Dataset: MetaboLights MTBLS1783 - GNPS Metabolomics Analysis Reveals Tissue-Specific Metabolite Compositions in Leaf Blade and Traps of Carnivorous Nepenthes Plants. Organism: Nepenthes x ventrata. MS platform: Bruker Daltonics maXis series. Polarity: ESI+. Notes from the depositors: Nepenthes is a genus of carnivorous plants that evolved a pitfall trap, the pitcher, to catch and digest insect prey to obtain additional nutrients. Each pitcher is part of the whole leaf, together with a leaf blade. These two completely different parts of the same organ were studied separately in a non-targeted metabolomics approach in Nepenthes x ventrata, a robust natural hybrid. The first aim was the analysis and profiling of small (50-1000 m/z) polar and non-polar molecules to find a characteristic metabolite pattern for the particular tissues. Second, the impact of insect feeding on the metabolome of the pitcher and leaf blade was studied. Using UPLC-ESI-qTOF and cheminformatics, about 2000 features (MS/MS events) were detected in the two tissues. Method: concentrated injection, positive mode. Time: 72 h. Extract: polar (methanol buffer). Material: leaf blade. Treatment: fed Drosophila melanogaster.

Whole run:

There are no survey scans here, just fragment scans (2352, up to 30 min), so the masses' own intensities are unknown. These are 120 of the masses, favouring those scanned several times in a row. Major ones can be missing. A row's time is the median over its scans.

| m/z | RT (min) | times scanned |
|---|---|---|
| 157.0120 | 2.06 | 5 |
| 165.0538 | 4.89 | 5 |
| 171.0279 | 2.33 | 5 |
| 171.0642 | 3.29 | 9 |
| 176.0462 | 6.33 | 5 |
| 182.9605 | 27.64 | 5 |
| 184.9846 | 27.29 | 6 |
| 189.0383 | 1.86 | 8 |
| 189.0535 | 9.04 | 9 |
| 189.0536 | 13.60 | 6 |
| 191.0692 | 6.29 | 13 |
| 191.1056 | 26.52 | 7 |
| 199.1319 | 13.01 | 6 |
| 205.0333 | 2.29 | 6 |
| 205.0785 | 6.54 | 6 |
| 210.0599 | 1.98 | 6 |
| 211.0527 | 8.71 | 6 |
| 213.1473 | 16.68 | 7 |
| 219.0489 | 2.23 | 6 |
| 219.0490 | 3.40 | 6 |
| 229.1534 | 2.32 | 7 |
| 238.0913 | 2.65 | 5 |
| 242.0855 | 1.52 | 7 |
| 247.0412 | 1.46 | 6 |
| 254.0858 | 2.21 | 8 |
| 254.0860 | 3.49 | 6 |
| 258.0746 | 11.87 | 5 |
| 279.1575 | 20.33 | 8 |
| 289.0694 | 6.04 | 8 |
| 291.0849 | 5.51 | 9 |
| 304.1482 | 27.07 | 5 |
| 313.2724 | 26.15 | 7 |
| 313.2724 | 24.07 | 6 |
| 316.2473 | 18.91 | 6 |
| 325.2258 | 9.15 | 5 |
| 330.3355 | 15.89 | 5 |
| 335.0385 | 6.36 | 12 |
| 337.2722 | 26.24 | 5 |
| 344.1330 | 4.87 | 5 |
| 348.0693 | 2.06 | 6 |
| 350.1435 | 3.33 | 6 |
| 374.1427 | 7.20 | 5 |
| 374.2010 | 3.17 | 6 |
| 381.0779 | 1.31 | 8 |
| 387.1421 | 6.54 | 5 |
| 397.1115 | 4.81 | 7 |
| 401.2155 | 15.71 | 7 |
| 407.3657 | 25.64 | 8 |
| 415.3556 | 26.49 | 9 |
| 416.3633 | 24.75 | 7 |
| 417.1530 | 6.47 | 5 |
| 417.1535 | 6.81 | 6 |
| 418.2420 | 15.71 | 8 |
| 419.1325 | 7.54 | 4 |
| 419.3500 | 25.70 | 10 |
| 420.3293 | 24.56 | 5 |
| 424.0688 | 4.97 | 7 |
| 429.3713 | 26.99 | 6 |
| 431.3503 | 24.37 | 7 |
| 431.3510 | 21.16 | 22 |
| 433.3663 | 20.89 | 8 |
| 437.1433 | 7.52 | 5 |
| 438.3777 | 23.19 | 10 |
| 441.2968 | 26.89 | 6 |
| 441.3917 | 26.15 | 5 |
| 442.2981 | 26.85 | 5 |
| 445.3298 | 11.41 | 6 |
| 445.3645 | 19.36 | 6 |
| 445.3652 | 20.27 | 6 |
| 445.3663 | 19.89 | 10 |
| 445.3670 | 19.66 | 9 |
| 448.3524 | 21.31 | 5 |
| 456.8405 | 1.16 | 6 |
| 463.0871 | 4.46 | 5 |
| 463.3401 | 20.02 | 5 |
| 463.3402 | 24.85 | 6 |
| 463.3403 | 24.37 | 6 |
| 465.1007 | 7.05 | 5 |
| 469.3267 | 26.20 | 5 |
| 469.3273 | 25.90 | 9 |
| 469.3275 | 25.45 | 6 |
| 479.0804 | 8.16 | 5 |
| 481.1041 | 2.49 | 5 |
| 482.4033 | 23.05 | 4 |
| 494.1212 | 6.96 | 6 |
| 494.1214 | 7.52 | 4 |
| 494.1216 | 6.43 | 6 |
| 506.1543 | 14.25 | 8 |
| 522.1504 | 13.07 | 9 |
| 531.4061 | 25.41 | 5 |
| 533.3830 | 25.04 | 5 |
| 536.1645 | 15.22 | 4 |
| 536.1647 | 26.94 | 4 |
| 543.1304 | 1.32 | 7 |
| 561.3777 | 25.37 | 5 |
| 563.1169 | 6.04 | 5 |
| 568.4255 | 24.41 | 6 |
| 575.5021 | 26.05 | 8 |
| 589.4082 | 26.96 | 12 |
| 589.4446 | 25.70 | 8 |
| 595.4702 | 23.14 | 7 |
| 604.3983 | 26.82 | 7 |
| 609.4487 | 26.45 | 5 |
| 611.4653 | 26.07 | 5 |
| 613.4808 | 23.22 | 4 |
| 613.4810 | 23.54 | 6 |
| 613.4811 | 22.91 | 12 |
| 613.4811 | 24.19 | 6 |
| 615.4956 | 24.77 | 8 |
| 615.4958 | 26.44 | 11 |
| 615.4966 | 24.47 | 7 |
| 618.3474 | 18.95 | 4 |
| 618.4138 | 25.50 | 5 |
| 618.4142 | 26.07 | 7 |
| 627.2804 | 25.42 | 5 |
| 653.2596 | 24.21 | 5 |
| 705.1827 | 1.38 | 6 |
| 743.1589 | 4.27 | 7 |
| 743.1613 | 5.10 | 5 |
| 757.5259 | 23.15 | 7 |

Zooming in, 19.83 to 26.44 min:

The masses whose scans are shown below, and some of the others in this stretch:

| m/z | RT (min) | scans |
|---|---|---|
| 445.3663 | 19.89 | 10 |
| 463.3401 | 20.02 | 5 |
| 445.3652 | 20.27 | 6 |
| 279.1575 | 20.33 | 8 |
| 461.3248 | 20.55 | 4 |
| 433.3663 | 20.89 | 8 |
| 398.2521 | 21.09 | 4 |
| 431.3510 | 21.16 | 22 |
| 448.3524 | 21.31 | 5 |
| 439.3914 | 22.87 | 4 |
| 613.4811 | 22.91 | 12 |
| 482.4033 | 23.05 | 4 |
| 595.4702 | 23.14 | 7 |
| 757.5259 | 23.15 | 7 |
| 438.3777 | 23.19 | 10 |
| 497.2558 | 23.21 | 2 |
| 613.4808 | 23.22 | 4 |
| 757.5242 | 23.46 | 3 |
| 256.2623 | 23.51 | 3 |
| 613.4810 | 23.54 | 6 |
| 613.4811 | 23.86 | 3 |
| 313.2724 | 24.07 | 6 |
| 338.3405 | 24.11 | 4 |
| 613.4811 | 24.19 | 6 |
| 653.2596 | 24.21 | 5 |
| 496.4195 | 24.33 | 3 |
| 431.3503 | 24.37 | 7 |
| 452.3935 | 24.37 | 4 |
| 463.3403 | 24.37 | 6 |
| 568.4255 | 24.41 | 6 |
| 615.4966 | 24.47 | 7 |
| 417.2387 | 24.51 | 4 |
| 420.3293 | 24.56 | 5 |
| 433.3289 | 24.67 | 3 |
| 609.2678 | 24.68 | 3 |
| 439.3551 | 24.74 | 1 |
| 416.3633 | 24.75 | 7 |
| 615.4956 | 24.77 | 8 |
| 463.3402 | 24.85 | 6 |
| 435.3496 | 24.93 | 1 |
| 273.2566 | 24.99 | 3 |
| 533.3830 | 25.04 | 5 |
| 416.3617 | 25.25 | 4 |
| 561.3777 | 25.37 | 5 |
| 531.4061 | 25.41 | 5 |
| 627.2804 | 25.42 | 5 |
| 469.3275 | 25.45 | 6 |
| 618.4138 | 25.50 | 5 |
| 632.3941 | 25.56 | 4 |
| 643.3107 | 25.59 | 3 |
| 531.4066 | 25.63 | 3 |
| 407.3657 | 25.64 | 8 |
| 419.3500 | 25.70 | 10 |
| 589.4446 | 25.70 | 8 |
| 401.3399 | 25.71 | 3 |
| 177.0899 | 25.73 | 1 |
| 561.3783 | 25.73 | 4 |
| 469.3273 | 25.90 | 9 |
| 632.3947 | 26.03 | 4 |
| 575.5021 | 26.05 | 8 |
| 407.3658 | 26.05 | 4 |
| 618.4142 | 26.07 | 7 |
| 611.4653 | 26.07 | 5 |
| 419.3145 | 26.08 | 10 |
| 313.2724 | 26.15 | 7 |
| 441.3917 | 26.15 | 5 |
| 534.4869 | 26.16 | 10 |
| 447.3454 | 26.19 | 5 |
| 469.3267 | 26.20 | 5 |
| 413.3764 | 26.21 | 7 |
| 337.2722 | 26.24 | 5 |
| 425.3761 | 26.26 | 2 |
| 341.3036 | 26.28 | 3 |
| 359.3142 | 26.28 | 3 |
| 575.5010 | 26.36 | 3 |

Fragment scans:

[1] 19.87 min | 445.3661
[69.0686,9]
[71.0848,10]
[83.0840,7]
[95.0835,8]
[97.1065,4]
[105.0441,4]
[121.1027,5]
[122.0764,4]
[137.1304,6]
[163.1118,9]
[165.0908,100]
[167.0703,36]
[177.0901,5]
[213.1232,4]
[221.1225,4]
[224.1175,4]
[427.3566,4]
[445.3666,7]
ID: C29H49O3+; most likely C29H48O3 as [M+H]+. No structure assigned. Class: Prenol lipids.
Annotated peaks: 71.0848: C5H11+; 163.1118: C11H15O+; 165.0908: C10H13O2+; 167.0703: C9H11O3+; 177.0901: C11H13O2+; 445.3666: C29H49O3+ precursor

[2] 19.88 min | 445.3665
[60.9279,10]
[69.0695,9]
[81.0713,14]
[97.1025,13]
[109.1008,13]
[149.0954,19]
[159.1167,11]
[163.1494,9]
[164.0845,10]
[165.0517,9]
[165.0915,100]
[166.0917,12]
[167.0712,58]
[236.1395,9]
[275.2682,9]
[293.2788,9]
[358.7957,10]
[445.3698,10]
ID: Best ion formula, uncertain: C29H49O3+. Class: Prenol lipids.
Annotated peaks: 69.0695: C5H9+; 109.1008: C8H13+; 149.0954: C10H13O+; 159.1167: C12H15+; 165.0915: C10H13O2+; 445.3698: C29H49O3+ precursor

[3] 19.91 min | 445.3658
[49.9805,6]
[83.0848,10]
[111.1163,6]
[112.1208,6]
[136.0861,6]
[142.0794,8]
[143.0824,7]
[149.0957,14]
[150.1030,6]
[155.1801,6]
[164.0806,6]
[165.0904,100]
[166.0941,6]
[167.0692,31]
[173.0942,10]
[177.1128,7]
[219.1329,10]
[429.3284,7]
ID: C29H49O3+; most likely C29H48O3 as [M+H]+. No structure assigned. Class: Prenol lipids.
Annotated peaks: 83.0848: C6H11+; 111.1163: C8H15+; 149.0957: C10H13O+; 155.1801: C11H23+; 165.0904: C10H13O2+; 167.0692: C9H11O3+

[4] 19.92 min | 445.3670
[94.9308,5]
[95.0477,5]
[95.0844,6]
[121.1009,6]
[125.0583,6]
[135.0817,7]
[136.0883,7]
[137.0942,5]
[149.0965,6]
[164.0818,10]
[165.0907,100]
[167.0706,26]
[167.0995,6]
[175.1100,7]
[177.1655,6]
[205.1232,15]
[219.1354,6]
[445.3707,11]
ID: Best ion formula, uncertain: C29H49O3+. Class: Prenol lipids.
Annotated peaks: 95.0844: C7H11+; 121.1009: C9H13+; 149.0965: C10H13O+; 165.0907: C10H13O2+; 167.0706: C9H11O3+; 445.3707: C29H49O3+ precursor

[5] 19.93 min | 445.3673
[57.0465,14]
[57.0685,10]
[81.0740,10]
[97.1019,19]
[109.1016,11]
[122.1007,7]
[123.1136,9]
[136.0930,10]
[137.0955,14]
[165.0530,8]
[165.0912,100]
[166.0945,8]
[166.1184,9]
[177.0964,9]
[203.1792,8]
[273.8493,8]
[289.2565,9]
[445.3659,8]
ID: C29H49O3+; most likely C29H48O3 as [M+H]+. No structure assigned. This scan alone may not settle the call.
Annotated peaks: 97.1019: C7H13+; 109.1016: C8H13+; 137.0955: C9H13O+; 165.0912: C10H13O2+; 203.1792: C15H23+; 445.3659: C29H49O3+ precursor

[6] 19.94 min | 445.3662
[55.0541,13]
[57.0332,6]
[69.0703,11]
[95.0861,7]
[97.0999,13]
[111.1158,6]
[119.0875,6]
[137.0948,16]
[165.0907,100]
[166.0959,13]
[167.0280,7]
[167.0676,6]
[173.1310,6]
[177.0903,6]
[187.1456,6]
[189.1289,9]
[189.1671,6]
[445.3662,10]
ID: C29H49O3+; most likely C29H48O3 as [M+H]+. No structure assigned. Class: Prenol lipids.
Annotated peaks: 55.0541: C4H7+; 57.0332: C3H5O+; 69.0703: C5H9+; 95.0861: C7H11+; 111.1158: C8H15+; 137.0948: C9H13O+; 165.0907: C10H13O2+; 177.0903: C11H13O2+; 445.3662: C29H49O3+ precursor

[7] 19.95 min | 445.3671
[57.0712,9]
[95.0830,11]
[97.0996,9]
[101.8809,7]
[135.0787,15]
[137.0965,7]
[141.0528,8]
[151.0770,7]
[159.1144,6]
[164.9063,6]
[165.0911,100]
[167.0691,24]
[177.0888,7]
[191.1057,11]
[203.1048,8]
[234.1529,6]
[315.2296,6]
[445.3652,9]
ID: C29H49O3+; most likely C29H48O3 as [M+H]+. No structure assigned. This scan alone may not settle the call.
Annotated peaks: 137.0965: C9H13O+; 165.0911: C10H13O2+; 167.0691: C9H11O3+; 191.1057: C12H15O2+; 445.3652: C29H49O3+ precursor

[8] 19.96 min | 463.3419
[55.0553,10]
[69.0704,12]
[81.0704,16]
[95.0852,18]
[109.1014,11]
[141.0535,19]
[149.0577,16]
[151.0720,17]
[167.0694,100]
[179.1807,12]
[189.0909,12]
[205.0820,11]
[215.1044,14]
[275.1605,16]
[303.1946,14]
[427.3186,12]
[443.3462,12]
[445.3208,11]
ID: Ion formula C28H47O5+; adduct and structure open. This scan alone may not settle the call.
Annotated peaks: 69.0704: C5H9+; 81.0704: C6H9+; 95.0852: C7H11+; 109.1014: C8H13+; 141.0535: C7H9O3+; 167.0694: C9H11O3+; 189.0909: C12H13O2+; 303.1946: C19H27O3+ (C9H20O2 lost); 427.3186: C28H43O3+ (2 H2O lost)

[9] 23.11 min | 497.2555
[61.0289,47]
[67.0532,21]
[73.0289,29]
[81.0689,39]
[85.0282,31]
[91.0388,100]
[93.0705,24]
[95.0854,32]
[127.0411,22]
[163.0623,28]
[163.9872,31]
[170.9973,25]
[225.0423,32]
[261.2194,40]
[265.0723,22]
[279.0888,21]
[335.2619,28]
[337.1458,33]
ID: Low-mass fragments fit 95.0854 C7H11+, 91.0388 C3H7O3+, 85.0282 C4H5O2+, 73.0289 C3H5O2+, 61.0289 C2H5O2+. Formula: undetermined. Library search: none.

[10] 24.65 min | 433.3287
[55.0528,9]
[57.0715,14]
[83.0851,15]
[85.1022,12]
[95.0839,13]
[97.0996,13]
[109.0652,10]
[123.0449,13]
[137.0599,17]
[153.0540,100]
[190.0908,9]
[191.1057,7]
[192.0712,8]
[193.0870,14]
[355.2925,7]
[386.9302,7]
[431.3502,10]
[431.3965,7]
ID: Ion formula C27H45O4+; adduct and structure open.
Annotated peaks: 83.0851: C6H11+; 109.0652: C7H9O+; 137.0599: C8H9O2+; 153.0540: C8H9O3+; 191.1057: C12H15O2+

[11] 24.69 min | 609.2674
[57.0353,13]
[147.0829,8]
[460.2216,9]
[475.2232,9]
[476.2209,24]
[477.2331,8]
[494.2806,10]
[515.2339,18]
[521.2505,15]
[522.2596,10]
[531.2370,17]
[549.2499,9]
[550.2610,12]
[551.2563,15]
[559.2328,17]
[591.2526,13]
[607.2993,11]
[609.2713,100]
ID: Best ion formula, uncertain: C35H37N4O6+.

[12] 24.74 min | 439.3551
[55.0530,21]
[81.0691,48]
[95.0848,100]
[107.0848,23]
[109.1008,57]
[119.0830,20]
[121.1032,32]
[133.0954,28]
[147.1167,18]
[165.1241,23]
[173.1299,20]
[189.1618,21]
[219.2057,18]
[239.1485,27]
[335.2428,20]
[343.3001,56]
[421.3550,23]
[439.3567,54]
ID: Ion formula C30H47O2+; adduct and structure open.

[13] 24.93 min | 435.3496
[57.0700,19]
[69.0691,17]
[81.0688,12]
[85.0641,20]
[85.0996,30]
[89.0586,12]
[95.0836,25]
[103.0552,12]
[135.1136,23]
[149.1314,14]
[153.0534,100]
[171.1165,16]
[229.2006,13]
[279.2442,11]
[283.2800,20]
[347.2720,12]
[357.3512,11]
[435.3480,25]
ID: Low-mass fragments fit 171.1165 C13H15+, 57.0700 C4H9+. Formula: undetermined. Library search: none.

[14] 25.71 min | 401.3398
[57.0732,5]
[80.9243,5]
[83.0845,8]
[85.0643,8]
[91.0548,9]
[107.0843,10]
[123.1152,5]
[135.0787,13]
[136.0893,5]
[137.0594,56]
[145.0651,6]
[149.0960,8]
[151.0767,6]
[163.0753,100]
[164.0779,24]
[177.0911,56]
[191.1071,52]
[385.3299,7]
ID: Ion formula C27H45O2+; adduct and structure open.
Annotated peaks: 83.0845: C6H11+; 85.0643: C5H9O+; 91.0548: C7H7+; 107.0843: C8H11+; 137.0594: C8H9O2+; 145.0651: C10H9O+; 149.0960: C10H13O+; 163.0753: C10H11O2+; 177.0911: C11H13O2+; 191.1071: C12H15O2+

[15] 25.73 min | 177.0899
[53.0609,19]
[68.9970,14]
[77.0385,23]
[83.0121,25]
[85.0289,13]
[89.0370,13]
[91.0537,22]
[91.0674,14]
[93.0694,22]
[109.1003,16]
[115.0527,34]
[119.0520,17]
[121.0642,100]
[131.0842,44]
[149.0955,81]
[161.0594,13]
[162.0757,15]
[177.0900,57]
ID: Ion formula C11H13O2+; adduct and structure open.
Annotated peaks: 68.9970: C3HO2+ (C8H12 lost); 77.0385: C6H5+ (C5H8O2 lost); 83.0121: C4H3O2+ (C7H10 lost); 85.0289: C4H5O2+ (C7H8 lost); 91.0537: C7H7+ (C4H6O2 lost); 93.0694: C7H9+ (C4H4O2 lost); 121.0642: C8H9O+ (C3H4O lost); 149.0955: C10H13O+ (CO lost); 161.0594: C10H9O2+ (CH4 lost); 177.0900: C11H13O2+ precursor
Candidates for C11H12O2 [M+H]+, with the chance of each: 3-(4-methoxyphenyl)-2-methylprop-2-enal, COc1ccc(C=C(C)C=O)cc1, p=13%; 6-Methoxy-1-tetralone, COc1ccc2c(c1)CCCC2=O, p=12%; 7-Methoxy-3,4-dihydro-1(2H)-naphthalenone, COc1ccc2c(c1)C(=O)CCC2, p=8%; other, p=67%

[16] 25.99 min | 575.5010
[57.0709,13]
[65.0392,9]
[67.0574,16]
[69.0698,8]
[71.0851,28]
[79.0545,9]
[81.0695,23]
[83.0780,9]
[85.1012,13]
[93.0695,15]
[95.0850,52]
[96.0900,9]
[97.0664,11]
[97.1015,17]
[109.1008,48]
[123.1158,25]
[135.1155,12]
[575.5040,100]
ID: Ion formula C37H67O4+; adduct and structure open.
Annotated peaks: 65.0392: C5H5+; 69.0698: C5H9+; 71.0851: C5H11+; 79.0545: C6H7+; 81.0695: C6H9+; 85.1012: C6H13+; 93.0695: C7H9+; 95.0850: C7H11+; 97.1015: C7H13+; 109.1008: C8H13+; 123.1158: C9H15+; 575.5040: C37H67O4+ precursor

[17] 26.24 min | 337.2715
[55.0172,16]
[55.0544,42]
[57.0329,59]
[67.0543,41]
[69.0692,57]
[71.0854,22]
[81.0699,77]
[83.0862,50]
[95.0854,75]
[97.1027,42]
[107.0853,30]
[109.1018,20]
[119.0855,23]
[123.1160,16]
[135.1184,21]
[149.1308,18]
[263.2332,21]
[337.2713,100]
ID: Ion formula C21H37O3+; adduct and structure open.
Annotated peaks: 55.0172: C3H3O+; 55.0544: C4H7+; 57.0329: C3H5O+; 67.0543: C5H7+; 69.0692: C5H9+; 71.0854: C5H11+; 81.0699: C6H9+; 83.0862: C6H11+; 95.0854: C7H11+; 107.0853: C8H11+; 109.1018: C8H13+; 119.0855: C9H11+; 123.1160: C9H15+; 337.2713: C21H37O3+ precursor

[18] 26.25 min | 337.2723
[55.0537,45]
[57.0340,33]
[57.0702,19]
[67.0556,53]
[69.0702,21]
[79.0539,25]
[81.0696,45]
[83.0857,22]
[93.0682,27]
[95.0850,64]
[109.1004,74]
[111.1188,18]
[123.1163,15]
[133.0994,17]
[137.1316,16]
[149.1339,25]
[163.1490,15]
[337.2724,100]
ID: Tentatively the lipid MG 18:2 (C21H38O4, [M+H-H2O]+).
Annotated peaks: 55.0537: C4H7+; 57.0340: C3H5O+; 57.0702: C4H9+; 69.0702: C5H9+; 79.0539: C6H7+; 81.0696: C6H9+; 83.0857: C6H11+; 95.0850: C7H11+; 109.1004: C8H13+; 123.1163: C9H15+; 137.1316: C10H17+; 337.2724: C21H37O3+ precursor

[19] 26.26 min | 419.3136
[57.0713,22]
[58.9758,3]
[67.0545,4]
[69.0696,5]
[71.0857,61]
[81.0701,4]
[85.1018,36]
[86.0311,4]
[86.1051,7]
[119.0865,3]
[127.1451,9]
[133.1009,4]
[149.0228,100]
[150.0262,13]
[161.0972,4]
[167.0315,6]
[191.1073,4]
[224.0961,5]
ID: C26H43O4+; most likely C26H42O4 as [M+H]+. No structure assigned. Class: Benzene and substituted derivatives. This scan alone may not settle the call.
Annotated peaks: 67.0545: C5H7+; 69.0696: C5H9+; 71.0857: C5H11+; 85.1018: C6H13+; 149.0228: C8H5O3+
Candidates for C26H42O4 [M+H]+, with the chance of each: Diisononyl phthalate, CC(C)CCCCCCOC(=O)c1ccccc1C(=O)OCCCCCCC(C)C, p=21%; bis(4,5-dimethylheptyl) benzene-1,2-dicarboxylate, CCC(C)C(C)CCCOC(=O)c1ccccc1C(=O)OCCCC(C)C(C)CC, p=9%; bis(3,4,4-trimethylhexyl) benzene-1,2-dicarboxylate, CCC(C)(C)C(C)CCOC(=O)c1ccccc1C(=O)OCCC(C)C(C)(C)CC, p=6%; CCCCC(C)CCCOC(=O)c1ccccc1C(=O)OCCCCCCC(C)C, p=5%; Octyl decyl phthalate, CCCCCCCCCCOC(=O)c1ccccc1C(=O)OCCCCCCCC, p=4%; other, p=55%

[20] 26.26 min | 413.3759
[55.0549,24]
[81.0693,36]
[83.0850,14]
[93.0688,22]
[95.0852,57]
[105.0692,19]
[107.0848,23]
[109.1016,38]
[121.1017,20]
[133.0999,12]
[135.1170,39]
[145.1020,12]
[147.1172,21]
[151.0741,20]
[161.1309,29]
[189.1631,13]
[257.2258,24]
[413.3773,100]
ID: C29H49O+; most likely C29H48O as [M+H]+. No structure assigned.
Annotated peaks: 55.0549: C4H7+; 81.0693: C6H9+; 83.0850: C6H11+; 93.0688: C7H9+; 95.0852: C7H11+; 105.0692: C8H9+; 107.0848: C8H11+; 109.1016: C8H13+; 121.1017: C9H13+; 135.1170: C10H15+; 147.1172: C11H15+; 189.1631: C14H21+; 257.2258: C19H29+ (C10H20O lost); 413.3773: C29H49O+ precursor

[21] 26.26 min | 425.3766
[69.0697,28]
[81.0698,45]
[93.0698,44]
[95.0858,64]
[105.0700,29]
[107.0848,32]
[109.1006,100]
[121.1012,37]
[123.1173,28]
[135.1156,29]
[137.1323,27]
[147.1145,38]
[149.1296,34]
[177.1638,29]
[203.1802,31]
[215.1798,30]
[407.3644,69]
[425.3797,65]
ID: Low-mass fragments fit 137.1323 C10H17+, 121.1012 C9H13+, 109.1006 C8H13+, 107.0848 C8H11+, 105.0700 C8H9+, 95.0858 C7H11+, 93.0698 C7H9+, 81.0698 C6H9+, 69.0697 C5H9+. Formula: undetermined. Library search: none.

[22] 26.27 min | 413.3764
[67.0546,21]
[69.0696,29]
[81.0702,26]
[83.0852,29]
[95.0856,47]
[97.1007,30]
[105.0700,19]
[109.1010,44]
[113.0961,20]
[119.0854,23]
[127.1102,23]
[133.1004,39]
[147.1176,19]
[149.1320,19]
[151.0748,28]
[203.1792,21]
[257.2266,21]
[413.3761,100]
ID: C29H49O+; most likely C29H48O as [M+H]+. No structure assigned.
Annotated peaks: 67.0546: C5H7+; 69.0696: C5H9+; 81.0702: C6H9+; 83.0852: C6H11+; 95.0856: C7H11+; 97.1007: C7H13+; 105.0700: C8H9+; 109.1010: C8H13+; 113.0961: C7H13O+; 119.0854: C9H11+; 133.1004: C10H13+; 149.1320: C11H17+; 203.1792: C15H23+; 257.2266: C19H29+ (C10H20O lost); 413.3761: C29H49O+ precursor

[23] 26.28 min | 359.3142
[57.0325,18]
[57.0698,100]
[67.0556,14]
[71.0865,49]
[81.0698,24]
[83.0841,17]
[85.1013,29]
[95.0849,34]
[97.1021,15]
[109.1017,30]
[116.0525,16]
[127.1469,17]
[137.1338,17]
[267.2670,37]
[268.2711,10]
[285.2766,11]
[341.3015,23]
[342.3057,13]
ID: Tentatively the lipid MG 18:0 (C21H42O4, [M+H]+). This scan alone may not settle the call.
Annotated peaks: 57.0325: C3H5O+; 57.0698: C4H9+; 81.0698: C6H9+; 85.1013: C6H13+; 95.0849: C7H11+; 109.1017: C8H13+; 127.1469: C9H19+; 267.2670: C18H35O+ (C3H8O3 lost)

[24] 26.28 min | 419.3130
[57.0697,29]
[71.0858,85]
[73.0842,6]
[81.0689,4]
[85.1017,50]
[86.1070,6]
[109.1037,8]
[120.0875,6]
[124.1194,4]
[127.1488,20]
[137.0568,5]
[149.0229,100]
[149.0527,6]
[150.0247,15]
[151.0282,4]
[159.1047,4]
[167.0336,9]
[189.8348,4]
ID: Low-mass fragments fit 71.0858 C5H11+, 57.0697 C4H9+. Formula: undetermined. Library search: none.

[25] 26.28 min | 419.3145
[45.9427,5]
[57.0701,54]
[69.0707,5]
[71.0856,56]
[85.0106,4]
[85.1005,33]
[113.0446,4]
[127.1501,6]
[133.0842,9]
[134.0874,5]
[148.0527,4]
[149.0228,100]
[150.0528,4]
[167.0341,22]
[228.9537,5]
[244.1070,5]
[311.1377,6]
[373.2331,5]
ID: Tentative formulas, best first: C26H43O4+ 0.81. Top candidate: [M+H]+ of C26H42O4. Assuming C26H43O4+: peaks explained: 167.0341 C8H7O4+, 149.0228 C8H5O3+, 85.1005 C6H13+, 71.0856 C5H11+, 69.0707 C5H9+, 57.0701 C4H9+. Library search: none.

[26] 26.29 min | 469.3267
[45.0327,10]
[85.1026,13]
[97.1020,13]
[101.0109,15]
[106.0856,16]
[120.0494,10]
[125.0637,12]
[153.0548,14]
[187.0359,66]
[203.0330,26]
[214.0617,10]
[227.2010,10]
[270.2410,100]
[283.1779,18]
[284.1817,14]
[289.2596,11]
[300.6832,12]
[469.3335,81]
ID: Low-mass fragments fit 153.0548 C8H9O3+, 106.0856 C4H12NO2+. Formula: undetermined. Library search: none.

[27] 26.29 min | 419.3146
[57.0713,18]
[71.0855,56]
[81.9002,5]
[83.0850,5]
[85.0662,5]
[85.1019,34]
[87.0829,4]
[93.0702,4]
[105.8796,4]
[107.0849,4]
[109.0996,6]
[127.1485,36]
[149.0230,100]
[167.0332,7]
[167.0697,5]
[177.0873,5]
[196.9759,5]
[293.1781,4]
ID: [M+H]+ of C26H42O4; probably Diisononyl phthalate, CC(C)CCCCCCOC(=O)c1ccccc1C(=O)OCCCCCCC(C)C or a near isomer. Class: Benzene and substituted derivatives.
Annotated peaks: 71.0855: C5H11+; 83.0850: C6H11+; 85.1019: C6H13+; 93.0702: C7H9+; 107.0849: C8H11+; 127.1485: C9H19+; 149.0230: C8H5O3+; 167.0332: C8H7O4+; 167.0697: C9H11O3+
Candidates for C26H42O4 [M+H]+, with the chance of each: Diisononyl phthalate, CC(C)CCCCCCOC(=O)c1ccccc1C(=O)OCCCCCCC(C)C, p=36%; Bis(3,5,5-trimethylhexyl) phthalate, CC(CCOC(=O)c1ccccc1C(=O)OCCC(C)CC(C)(C)C)CC(C)(C)C, p=8%; other, p=56%

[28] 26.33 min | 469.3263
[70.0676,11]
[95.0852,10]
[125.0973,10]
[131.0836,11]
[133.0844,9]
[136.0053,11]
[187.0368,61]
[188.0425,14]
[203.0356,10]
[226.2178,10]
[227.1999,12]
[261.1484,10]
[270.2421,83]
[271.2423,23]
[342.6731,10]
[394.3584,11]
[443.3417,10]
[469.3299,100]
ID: Ion formula C28H46NaO4+; adduct and structure open. This ion alone may not settle the call.

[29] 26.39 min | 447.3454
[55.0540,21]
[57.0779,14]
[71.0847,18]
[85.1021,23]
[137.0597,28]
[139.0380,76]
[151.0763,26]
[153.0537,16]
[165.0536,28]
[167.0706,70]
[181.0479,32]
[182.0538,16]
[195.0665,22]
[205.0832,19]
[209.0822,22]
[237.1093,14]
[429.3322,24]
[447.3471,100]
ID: C28H47O4+; most likely C28H46O4 as [M+H]+. No structure assigned.

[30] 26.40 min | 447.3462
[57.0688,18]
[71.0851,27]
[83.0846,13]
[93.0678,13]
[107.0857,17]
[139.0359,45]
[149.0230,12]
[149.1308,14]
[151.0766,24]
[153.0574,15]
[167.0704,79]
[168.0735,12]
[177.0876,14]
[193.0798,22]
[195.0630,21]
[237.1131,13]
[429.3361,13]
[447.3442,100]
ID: Ion formula C28H47O4+; adduct and structure open. This scan alone may not settle the call.

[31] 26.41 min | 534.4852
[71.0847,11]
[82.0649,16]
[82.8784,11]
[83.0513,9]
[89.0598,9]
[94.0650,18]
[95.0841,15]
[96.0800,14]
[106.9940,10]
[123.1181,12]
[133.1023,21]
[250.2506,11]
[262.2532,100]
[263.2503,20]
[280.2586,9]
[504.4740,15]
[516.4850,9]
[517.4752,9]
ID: Tentatively the lipid Cer 34:3;O2 (C34H63NO3, [M+H]+).
Annotated peaks: 71.0847: C5H11+; 82.0649: C5H8N+; 94.0650: C6H8N+; 96.0800: C6H10N+; 262.2532: C18H32N+

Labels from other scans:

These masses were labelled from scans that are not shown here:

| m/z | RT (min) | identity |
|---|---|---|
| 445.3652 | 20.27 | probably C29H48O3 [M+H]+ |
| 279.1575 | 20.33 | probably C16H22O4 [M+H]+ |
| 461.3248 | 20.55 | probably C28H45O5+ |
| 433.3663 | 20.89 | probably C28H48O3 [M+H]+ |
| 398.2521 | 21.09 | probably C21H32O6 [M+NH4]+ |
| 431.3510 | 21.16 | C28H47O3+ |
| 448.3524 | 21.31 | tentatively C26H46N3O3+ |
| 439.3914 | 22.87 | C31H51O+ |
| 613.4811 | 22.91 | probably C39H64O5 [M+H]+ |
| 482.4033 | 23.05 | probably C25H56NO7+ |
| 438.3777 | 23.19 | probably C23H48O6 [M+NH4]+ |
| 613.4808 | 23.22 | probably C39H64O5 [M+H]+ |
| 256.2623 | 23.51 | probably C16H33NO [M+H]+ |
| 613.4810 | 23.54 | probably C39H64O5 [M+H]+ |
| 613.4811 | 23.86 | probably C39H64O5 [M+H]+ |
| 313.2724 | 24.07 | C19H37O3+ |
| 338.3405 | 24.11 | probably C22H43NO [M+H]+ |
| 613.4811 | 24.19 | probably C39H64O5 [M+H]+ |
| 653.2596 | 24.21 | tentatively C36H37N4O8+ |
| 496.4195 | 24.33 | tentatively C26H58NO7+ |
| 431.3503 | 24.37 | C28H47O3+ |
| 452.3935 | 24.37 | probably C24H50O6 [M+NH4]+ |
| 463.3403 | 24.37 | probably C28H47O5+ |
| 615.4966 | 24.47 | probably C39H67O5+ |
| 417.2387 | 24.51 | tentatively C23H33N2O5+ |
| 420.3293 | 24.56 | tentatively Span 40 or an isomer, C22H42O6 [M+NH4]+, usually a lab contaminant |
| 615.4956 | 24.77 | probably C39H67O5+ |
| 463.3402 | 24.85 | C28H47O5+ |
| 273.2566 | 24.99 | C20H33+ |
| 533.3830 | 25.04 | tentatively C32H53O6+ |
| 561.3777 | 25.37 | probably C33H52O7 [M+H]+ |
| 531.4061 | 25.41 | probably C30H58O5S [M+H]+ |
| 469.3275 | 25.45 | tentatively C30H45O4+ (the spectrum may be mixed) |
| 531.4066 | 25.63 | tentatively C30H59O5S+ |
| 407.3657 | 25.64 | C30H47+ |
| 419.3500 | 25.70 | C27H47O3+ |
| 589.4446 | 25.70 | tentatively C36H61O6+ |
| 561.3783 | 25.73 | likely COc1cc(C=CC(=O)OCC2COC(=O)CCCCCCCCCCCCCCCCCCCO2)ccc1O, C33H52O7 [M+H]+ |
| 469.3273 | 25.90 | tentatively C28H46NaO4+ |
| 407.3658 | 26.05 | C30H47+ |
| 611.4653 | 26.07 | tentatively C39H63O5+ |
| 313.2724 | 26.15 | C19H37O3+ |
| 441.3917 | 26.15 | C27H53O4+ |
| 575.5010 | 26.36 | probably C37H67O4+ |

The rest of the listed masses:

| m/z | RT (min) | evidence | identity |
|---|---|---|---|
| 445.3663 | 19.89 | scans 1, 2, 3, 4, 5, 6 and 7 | probably C29H48O3 [M+H]+ |
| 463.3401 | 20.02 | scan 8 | probably C28H47O5+ |
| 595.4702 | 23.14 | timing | probably [M+H-H2O]+ of the molecule that gives 613.4808 (C39H64O5) |
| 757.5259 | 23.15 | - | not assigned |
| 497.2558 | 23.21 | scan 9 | not assigned |
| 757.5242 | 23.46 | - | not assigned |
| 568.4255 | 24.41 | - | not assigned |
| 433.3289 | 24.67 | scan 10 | C27H45O4+ |
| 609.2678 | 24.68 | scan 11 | tentatively C35H37N4O6+ |
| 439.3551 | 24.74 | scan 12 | probably C30H47O2+ |
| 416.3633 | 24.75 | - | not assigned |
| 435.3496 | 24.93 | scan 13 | not assigned |
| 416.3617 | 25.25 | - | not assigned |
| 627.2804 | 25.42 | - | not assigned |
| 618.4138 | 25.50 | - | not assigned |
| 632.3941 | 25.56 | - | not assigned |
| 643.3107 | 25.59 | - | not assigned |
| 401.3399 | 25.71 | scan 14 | C27H45O2+ |
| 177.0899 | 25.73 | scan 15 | C11H13O2+ |
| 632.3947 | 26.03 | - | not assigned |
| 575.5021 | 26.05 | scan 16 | C37H67O4+ |
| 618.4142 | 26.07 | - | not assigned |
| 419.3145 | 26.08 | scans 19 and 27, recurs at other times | likely Diisononyl phthalate or an isomer, C26H42O4 [M+H]+, usually a lab contaminant (perhaps background, or a peak's tail) |
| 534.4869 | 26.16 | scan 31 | tentatively Cer 34:3;O2, C34H63NO3 [M+H]+ |
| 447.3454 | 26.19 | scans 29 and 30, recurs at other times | probably C28H46O4 [M+H]+ (perhaps background, or a peak's tail) |
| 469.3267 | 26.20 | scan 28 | probably C28H46NaO4+ |
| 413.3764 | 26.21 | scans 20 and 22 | probably C29H48O [M+H]+ |
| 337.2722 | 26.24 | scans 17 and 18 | tentatively MG 18:2, C21H38O4 [M+H-H2O]+ |
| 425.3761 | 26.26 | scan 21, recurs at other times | not assigned (perhaps background, or a peak's tail) |
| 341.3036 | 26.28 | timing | probably [M+H-H2O]+ of the molecule that gives 359.3142 (tentatively MG 18:0) |
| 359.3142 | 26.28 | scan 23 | tentatively MG 18:0, C21H42O4 [M+H]+ |

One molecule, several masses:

- At 23.22 min, 2 masses probably come from one molecule, C39H64O5: 613.4808 [M+H]+ and 595.4702 [M+H-H2O]+.
- At 26.28 min, 2 masses probably come from one molecule, tentatively MG 18:0 (C21H42O4): 359.3142 [M+H]+ and 341.3036 [M+H-H2O]+.